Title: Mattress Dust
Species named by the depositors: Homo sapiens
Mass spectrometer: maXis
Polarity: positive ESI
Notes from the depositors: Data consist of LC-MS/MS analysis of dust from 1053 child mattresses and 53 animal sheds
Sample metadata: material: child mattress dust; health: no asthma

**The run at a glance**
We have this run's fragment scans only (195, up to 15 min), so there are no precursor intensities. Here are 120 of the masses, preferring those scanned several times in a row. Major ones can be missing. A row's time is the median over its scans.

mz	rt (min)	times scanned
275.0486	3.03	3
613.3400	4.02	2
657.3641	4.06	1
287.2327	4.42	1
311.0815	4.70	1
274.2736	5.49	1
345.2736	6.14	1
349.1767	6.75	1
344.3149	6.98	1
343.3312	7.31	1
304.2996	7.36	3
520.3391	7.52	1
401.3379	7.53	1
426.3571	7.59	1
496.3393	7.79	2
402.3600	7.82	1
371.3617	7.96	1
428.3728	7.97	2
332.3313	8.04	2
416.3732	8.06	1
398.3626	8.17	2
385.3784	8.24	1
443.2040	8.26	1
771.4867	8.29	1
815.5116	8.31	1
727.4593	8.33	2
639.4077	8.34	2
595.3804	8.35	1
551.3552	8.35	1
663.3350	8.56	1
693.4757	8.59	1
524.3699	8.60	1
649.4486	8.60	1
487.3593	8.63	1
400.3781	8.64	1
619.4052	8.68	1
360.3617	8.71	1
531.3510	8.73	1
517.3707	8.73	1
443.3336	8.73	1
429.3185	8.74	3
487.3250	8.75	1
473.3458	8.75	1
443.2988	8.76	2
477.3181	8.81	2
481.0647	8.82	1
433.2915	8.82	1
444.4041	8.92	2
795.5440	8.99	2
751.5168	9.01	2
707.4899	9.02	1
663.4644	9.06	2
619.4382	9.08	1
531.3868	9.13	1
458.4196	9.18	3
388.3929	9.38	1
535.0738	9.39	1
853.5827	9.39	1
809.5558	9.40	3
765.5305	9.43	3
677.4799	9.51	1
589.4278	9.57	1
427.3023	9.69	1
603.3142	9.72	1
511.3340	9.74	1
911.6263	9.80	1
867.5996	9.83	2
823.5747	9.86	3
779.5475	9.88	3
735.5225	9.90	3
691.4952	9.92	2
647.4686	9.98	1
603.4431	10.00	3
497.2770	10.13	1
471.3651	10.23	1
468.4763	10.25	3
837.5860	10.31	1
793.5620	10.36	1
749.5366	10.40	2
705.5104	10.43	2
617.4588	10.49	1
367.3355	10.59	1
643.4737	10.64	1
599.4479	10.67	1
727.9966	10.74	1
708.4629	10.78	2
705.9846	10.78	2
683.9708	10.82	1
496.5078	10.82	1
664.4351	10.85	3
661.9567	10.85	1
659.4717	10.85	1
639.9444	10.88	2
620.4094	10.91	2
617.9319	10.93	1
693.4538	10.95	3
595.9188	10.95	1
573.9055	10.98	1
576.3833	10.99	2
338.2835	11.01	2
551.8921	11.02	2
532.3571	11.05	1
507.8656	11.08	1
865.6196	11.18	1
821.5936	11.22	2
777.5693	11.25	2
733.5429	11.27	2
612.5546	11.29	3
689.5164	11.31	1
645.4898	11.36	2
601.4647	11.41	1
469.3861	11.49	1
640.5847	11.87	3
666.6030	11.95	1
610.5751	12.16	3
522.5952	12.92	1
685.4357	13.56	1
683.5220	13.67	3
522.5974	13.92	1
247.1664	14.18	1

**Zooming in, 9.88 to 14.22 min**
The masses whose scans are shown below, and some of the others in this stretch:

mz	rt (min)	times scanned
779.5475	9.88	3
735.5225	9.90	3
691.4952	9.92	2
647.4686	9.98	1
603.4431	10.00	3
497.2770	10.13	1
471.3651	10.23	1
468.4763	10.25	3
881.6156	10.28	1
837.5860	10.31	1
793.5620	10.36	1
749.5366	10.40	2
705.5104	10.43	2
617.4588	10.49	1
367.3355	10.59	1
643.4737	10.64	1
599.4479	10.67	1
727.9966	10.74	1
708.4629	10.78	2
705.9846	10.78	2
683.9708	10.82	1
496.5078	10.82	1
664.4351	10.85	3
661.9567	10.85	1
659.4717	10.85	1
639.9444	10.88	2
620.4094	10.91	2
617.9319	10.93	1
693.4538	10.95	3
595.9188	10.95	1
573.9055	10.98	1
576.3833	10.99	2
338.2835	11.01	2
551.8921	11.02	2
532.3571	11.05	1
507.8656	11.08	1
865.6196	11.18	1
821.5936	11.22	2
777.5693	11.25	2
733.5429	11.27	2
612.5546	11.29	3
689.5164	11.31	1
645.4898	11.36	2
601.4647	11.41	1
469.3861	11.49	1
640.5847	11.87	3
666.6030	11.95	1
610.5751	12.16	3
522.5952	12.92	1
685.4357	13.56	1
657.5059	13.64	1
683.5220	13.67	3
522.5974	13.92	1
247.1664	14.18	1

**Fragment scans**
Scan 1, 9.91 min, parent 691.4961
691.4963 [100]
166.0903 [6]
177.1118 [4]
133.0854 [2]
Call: Ion C35H72NaO11+, likely [M+Na]+ of C35H72O11; structure open. This ion alone may not settle the call.
Annotated peaks: 133.0854 C6H13O3+; 177.1118 C8H17O4+; 691.4963 precursor

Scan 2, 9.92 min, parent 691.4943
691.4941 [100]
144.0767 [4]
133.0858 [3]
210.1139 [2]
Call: Ion C35H72NaO11+, likely [M+Na]+ of C35H72O11; structure open. This scan alone may not settle the call.
Annotated peaks: 133.0858 C6H13O3+; 691.4941 precursor
Candidates for C35H72O11 [M+Na]+, with the chance of each: CCCCCCCCCCCCCCCOCCOCCOCCOCCOCCOCCOCCOCCOCCOCCO: 32%; CCCCCCCCCCCCCOCCOCCOCCOCCOCCOCCOCCOCCOCCOCCOCC: 6%; CCCCCCCCCCCCOCC(C)OCC(C)OCC(C)OCCOCCOCCOCCOCCOCCOCCO: 3%; not listed: 59%

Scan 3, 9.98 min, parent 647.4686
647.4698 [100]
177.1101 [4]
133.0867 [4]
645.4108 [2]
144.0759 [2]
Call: Ion C33H68NaO10+, likely [M+Na]+ of C33H68O10; structure open. This scan alone may not settle the call.
Annotated peaks: 133.0867 C6H13O3+; 177.1101 C8H17O4+; 647.4698 precursor
Candidates for C33H68O10 [M+Na]+, with the chance of each: CCCCCCCCCCCCCCCOCCOCCOCCOCCOCCOCCOCCOCCOCCO: 17%; CCCCCCCCCCCCOCC(C)OCC(C)OCC(C)OCCOCCOCCOCCOCCOCCO: 7%; CCCCCCCCCCCCCOCCOCCOCCOCCOCCOCCOCCOCCOCCOCC: 6%; not listed: 70%

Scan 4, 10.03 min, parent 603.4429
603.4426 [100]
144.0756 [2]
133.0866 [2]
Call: Best ion formula, uncertain: C31H64NaO9+. This scan alone may not settle the call.

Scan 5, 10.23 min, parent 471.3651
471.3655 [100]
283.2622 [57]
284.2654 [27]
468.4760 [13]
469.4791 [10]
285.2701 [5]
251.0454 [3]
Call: Ion C25H52NaO6+, likely [M+Na]+ of C25H52O6; structure open. This ion alone may not settle the call.
Annotated peaks: 283.2622 C18H35O2+; 471.3655 precursor

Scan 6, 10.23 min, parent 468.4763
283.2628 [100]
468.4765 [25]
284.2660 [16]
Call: Ion C30H62NO2+, likely [M]+ of C30H62NO2; structure open. Likely class: Fatty Acyls.
Annotated peaks: 283.2628 C18H35O2+; 468.4765 precursor
Candidates for C30H62NO2 [M]+, with the chance of each: CCCCCCCCCCCCCCCC(=O)OCC[N+](C)(C)CCCCCCCCCC (in silico): 12%; tributyl(2-hexadecanoyloxyethyl)azanium, CCCCCCCCCCCCCCCC(=O)OCC[N+](CCCC)(CCCC)CCCC: 11%; not listed: 77%

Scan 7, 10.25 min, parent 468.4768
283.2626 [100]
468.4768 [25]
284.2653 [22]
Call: Ion C30H62NO2+, likely [M]+ of C30H62NO2; structure open.
Annotated peaks: 283.2626 C18H35O2+; 468.4768 precursor
Candidates for C30H62NO2 [M]+, with the chance of each: CCCCCCCCCCCCCCCC(=O)OCC[N+](C)(C)CCCCCCCCCC (in silico): 12%; tributyl(2-hexadecanoyloxyethyl)azanium, CCCCCCCCCCCCCCCC(=O)OCC[N+](CCCC)(CCCC)CCCC: 11%; not listed: 77%

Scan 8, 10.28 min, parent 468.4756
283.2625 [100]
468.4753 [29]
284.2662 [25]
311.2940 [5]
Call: Ion C30H62NO2+, likely [M]+ of C30H62NO2; structure open. Likely class: Fatty Acyls.
Annotated peaks: 283.2625 C18H35O2+; 311.2940 C20H39O2+; 468.4753 precursor
Candidates for C30H62NO2 [M]+, with the chance of each: CCCCCCCCCCCCCCCC(=O)OCC[N+](C)(C)CCCCCCCCCC (in silico): 12%; tributyl(2-hexadecanoyloxyethyl)azanium, CCCCCCCCCCCCCCCC(=O)OCC[N+](CCCC)(CCCC)CCCC: 11%; not listed: 77%

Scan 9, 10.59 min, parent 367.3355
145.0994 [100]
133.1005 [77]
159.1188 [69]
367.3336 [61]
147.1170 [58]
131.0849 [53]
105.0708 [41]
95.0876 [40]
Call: Ion formula C27H43+; adduct and structure open. This scan alone may not settle the call.
Annotated peaks: 105.0708 C8H9+; 131.0849 C10H11+; 133.1005 C10H13+; 145.0994 C11H13+; 147.1170 C11H15+; 367.3336 precursor
Candidates for C27H46O2 [M+H-2H2O]+, with the chance of each: CC(C)CCCC(C)C1CCC2(O)C3CC=C4CC(O)CCC4(C)C3CCC12C: 8%; 22R-hydroxycholesterol (LMST01010086), CC(C)CCC(O)C(C)C1CCC2C3CC=C4CC(O)CCC4(C)C3CCC12C: 4%; 7alpha-Hydroxycholesterol, CC(C)CCCC(C)C1CCC2C3C(O)C=C4CC(O)CCC4(C)C3CCC12C: 4%; CC(C)CCCC(C)C1(O)CCC2C3CC=C4CC(O)CCC4(C)C3CCC21C: 3%; not listed: 81%

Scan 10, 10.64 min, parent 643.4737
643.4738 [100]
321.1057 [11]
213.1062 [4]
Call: Best ion formula, uncertain: C34H68NaO9+. This ion alone may not settle the call.

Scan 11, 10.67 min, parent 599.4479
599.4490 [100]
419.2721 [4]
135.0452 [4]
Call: Ion formula C32H64NaO8+; adduct and structure open. This ion alone may not settle the call.

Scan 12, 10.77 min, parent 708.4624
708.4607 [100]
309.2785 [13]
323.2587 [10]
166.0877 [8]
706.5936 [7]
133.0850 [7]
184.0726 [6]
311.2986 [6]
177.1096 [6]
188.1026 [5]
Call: Level 4: C39H67NO8P+.
Annotated peaks: 166.0877 C9H12NO2+; 184.0726 C5H15NO4P+; 309.2785 C20H37O2+; 323.2587 C20H35O3+; 708.4607 precursor

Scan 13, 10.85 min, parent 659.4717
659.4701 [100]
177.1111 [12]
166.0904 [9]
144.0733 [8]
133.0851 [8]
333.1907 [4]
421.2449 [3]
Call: Tentatively CCCCCCCCCCCCCCCCCC(=O)OCCOCCOCCOCCOCCOCCOCCOCCO or a related isomer (C34H68O10, [M+Na]+). This scan alone may not settle the call.

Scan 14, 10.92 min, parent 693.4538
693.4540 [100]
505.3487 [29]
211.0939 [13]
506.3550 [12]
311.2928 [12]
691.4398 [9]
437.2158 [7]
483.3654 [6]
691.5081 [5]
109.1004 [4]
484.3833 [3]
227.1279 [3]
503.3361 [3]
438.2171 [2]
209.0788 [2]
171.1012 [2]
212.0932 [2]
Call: Best ion formula, uncertain: C37H66NaO10+.
Annotated peaks: 171.1012 C9H15O3+; 311.2928 C20H39O2+; 437.2158 C21H34NaO8+; 503.3361 C28H48NaO6+; 693.4540 precursor

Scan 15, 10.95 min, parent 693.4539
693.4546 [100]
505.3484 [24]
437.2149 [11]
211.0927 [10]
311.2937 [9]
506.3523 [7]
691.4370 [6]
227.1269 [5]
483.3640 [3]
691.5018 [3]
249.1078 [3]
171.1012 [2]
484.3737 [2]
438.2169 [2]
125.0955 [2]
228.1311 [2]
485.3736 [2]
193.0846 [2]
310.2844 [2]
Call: Best ion formula, uncertain: C37H66NaO10+.
Annotated peaks: 125.0955 C8H13O+; 171.1012 C9H15O3+; 211.0927 C9H16NaO4+; 249.1078 C12H18NaO4+; 311.2937 C20H39O2+; 437.2149 C21H34NaO8+; 693.4546 precursor

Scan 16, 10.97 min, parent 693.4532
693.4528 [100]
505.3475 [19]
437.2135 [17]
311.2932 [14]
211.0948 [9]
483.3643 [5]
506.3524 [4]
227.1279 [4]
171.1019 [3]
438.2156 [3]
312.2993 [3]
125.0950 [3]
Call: Best ion formula, uncertain: C37H66NaO10+.
Annotated peaks: 171.1019 C9H15O3+; 311.2932 C20H39O2+; 437.2135 C21H34NaO8+; 693.4528 precursor

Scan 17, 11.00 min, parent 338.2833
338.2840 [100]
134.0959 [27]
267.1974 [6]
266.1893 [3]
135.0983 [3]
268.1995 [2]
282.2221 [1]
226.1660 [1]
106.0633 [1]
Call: Likely CC(C)(C)CC(C)(C)c1ccc(Nc2ccc(C(C)(C)C)cc2)cc1 (C24H35N, [M+H]+).
Annotated peaks: 106.0633 C7H8N+; 134.0959 C9H12N+; 266.1893 C19H24N+ (piece *C(C)(C)c1ccc(Nc2ccc(C(C)(C)C)cc2)cc1); 282.2221 C20H28N+ loss of C4H8; 338.2840 precursor
Candidates for C24H35N [M+H]+, with the chance of each: CC(C)(C)CC(C)(C)c1ccc(Nc2ccc(C(C)(C)C)cc2)cc1: 75%; not listed: 25%

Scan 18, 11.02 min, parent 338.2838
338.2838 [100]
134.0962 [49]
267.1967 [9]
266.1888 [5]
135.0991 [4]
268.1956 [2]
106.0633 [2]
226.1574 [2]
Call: Likely CC(C)(C)CC(C)(C)c1ccc(Nc2ccc(C(C)(C)C)cc2)cc1 (C24H35N, [M+H]+).
Annotated peaks: 134.0962 C9H12N+; 266.1888 C19H24N+ (piece *C(C)(C)c1ccc(Nc2ccc(C(C)(C)C)cc2)cc1); 338.2838 precursor
Candidates for C24H35N [M+H]+, with the chance of each: CC(C)(C)CC(C)(C)c1ccc(Nc2ccc(C(C)(C)C)cc2)cc1: 75%; not listed: 25%

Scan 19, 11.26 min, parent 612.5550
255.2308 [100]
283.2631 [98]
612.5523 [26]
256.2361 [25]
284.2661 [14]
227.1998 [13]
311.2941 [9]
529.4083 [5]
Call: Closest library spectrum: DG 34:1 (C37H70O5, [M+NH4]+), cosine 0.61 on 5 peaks; too weak to name it. No formula scored well.

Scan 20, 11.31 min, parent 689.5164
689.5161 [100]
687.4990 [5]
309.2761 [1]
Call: Best ion formula, uncertain: C38H74O8P+. This scan alone may not settle the call.

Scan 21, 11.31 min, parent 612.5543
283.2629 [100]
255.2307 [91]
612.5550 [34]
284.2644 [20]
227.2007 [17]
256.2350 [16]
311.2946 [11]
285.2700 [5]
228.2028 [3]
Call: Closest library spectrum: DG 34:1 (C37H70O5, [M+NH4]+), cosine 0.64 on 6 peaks; too weak to name it. No formula scored well.

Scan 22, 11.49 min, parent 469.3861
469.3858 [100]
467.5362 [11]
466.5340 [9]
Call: Best ion formula, uncertain: C26H54NaO5+. This ion alone may not settle the call.

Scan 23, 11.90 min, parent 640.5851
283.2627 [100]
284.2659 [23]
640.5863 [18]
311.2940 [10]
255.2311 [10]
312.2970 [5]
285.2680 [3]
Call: Best ion formula, uncertain: C39H78NO5+.
Annotated peaks: 255.2311 C16H31O2+; 283.2627 C18H35O2+; 311.2940 C20H39O2+; 640.5863 precursor

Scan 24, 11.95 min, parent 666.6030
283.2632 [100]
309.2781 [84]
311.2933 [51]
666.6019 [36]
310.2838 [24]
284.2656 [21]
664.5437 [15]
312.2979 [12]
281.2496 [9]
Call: Ion C41H80NO5+, likely [M]+ of C41H80NO5; structure open.
Annotated peaks: 281.2496 C18H33O2+; 283.2632 C18H35O2+; 309.2781 C20H37O2+; 311.2933 C20H39O2+; 666.6019 precursor
Candidates for C41H80NO5 [M]+, with the chance of each: CCCCCCCCC=CCCCCCCCC(=O)OCC[N+](C)(CCO)CCOC(=O)CCCCCCCCCCCCCCC (in silico): 20%; not listed: 80%

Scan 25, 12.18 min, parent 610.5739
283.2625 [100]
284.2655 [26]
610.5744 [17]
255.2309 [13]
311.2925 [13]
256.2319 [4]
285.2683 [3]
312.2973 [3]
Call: Best ion formula, uncertain: C38H76NO4+.
Annotated peaks: 255.2309 C16H31O2+; 283.2625 C18H35O2+; 311.2925 C20H39O2+; 610.5744 precursor
Candidates for C38H76NO4 [M]+, with the chance of each: bis(2-hexadecanoyloxyethyl)-dimethylazanium, CCCCCCCCCCCCCCCC(=O)OCC[N+](C)(C)CCOC(=O)CCCCCCCCCCCCCCC: 36%; not listed: 64%

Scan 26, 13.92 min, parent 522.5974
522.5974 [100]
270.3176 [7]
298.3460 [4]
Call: Ion formula C36H76N+; adduct and structure open. Likely class: Organonitrogen compounds.
Annotated peaks: 270.3176 C18H40N+; 298.3460 C20H44N+; 522.5974 precursor

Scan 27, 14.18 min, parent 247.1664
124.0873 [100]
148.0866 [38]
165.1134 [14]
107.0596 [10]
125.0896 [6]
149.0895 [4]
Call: Best ion formula, uncertain: C12H19N6+.
Annotated peaks: 107.0596 C6H7N2+; 124.0873 C6H10N3+; 148.0866 C8H10N3+ loss of C4H9N3; 165.1134 C8H13N4+ loss of C4H6N2

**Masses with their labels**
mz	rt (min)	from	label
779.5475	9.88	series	probably a PEG-type polymer or detergent, one of a series with steps of C2H4O
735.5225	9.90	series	probably a PEG-type polymer or detergent, one of a series with steps of C2H4O
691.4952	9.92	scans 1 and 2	probably C35H72O11 [M+Na]+, in a PEG-type series, so probably a contaminant
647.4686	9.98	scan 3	probably C33H68O10 [M+Na]+, in a PEG-type series, so probably a contaminant
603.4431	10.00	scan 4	tentatively C31H64NaO9+, in a PEG-type series, so probably a contaminant
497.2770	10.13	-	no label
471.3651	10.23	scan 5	probably C25H52O6 [M+Na]+
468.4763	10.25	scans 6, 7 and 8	probably C30H62NO2 [M]+
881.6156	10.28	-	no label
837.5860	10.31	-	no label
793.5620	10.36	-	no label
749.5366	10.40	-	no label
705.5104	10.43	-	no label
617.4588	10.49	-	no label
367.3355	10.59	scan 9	probably C27H43+
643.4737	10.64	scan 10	tentatively C34H68NaO9+
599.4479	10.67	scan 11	probably C32H64NaO8+
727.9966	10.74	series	probably a PEG-type polymer or detergent, one of a series with steps of C2H4O
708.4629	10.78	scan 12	C39H67NO8P+, in a PEG-type series, so probably a contaminant
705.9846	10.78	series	probably a PEG-type polymer or detergent, one of a series with steps of C2H4O
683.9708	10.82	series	probably a PEG-type polymer or detergent, one of a series with steps of C2H4O
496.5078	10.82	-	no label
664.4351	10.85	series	probably a PEG-type polymer or detergent, one of a series with steps of C2H4O
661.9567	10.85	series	probably a PEG-type polymer or detergent, one of a series with steps of C2H4O
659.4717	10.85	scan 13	tentatively CCCCCCCCCCCCCCCCCC(=O)OCCOCCOCCOCCOCCOCCOCCOCCO or an isomer, C34H68O10 [M+Na]+, usually a lab contaminant
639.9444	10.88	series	probably a PEG-type polymer or detergent, one of a series with steps of C2H4O
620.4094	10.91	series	probably a PEG-type polymer or detergent, one of a series with steps of C2H4O
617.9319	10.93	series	probably a PEG-type polymer or detergent, one of a series with steps of C2H4O
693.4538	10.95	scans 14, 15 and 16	tentatively C37H66NaO10+
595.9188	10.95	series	probably a PEG-type polymer or detergent, one of a series with steps of C2H4O
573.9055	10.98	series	probably a PEG-type polymer or detergent, one of a series with steps of C2H4O
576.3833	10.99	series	probably a PEG-type polymer or detergent, one of a series with steps of C2H4O
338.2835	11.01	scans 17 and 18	likely CC(C)(C)CC(C)(C)c1ccc(Nc2ccc(C(C)(C)C)cc2)cc1, C24H35N [M+H]+, usually a lab contaminant
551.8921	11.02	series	probably a PEG-type polymer or detergent, one of a series with steps of C2H4O
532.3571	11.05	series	probably a PEG-type polymer or detergent, one of a series with steps of C2H4O
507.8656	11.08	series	probably a PEG-type polymer or detergent, one of a series with steps of C2H4O
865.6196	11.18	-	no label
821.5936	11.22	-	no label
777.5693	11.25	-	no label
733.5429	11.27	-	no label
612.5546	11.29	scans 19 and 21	no label
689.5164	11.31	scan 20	tentatively C38H74O8P+
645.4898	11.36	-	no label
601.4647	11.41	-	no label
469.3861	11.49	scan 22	tentatively C26H54NaO5+
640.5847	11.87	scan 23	tentatively C39H78NO5+
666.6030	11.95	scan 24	probably C41H80NO5 [M]+
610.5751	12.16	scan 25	tentatively C38H76NO4+
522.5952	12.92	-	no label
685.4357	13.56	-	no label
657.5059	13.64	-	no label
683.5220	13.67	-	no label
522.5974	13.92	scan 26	C36H76N+
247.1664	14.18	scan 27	tentatively C12H19N6+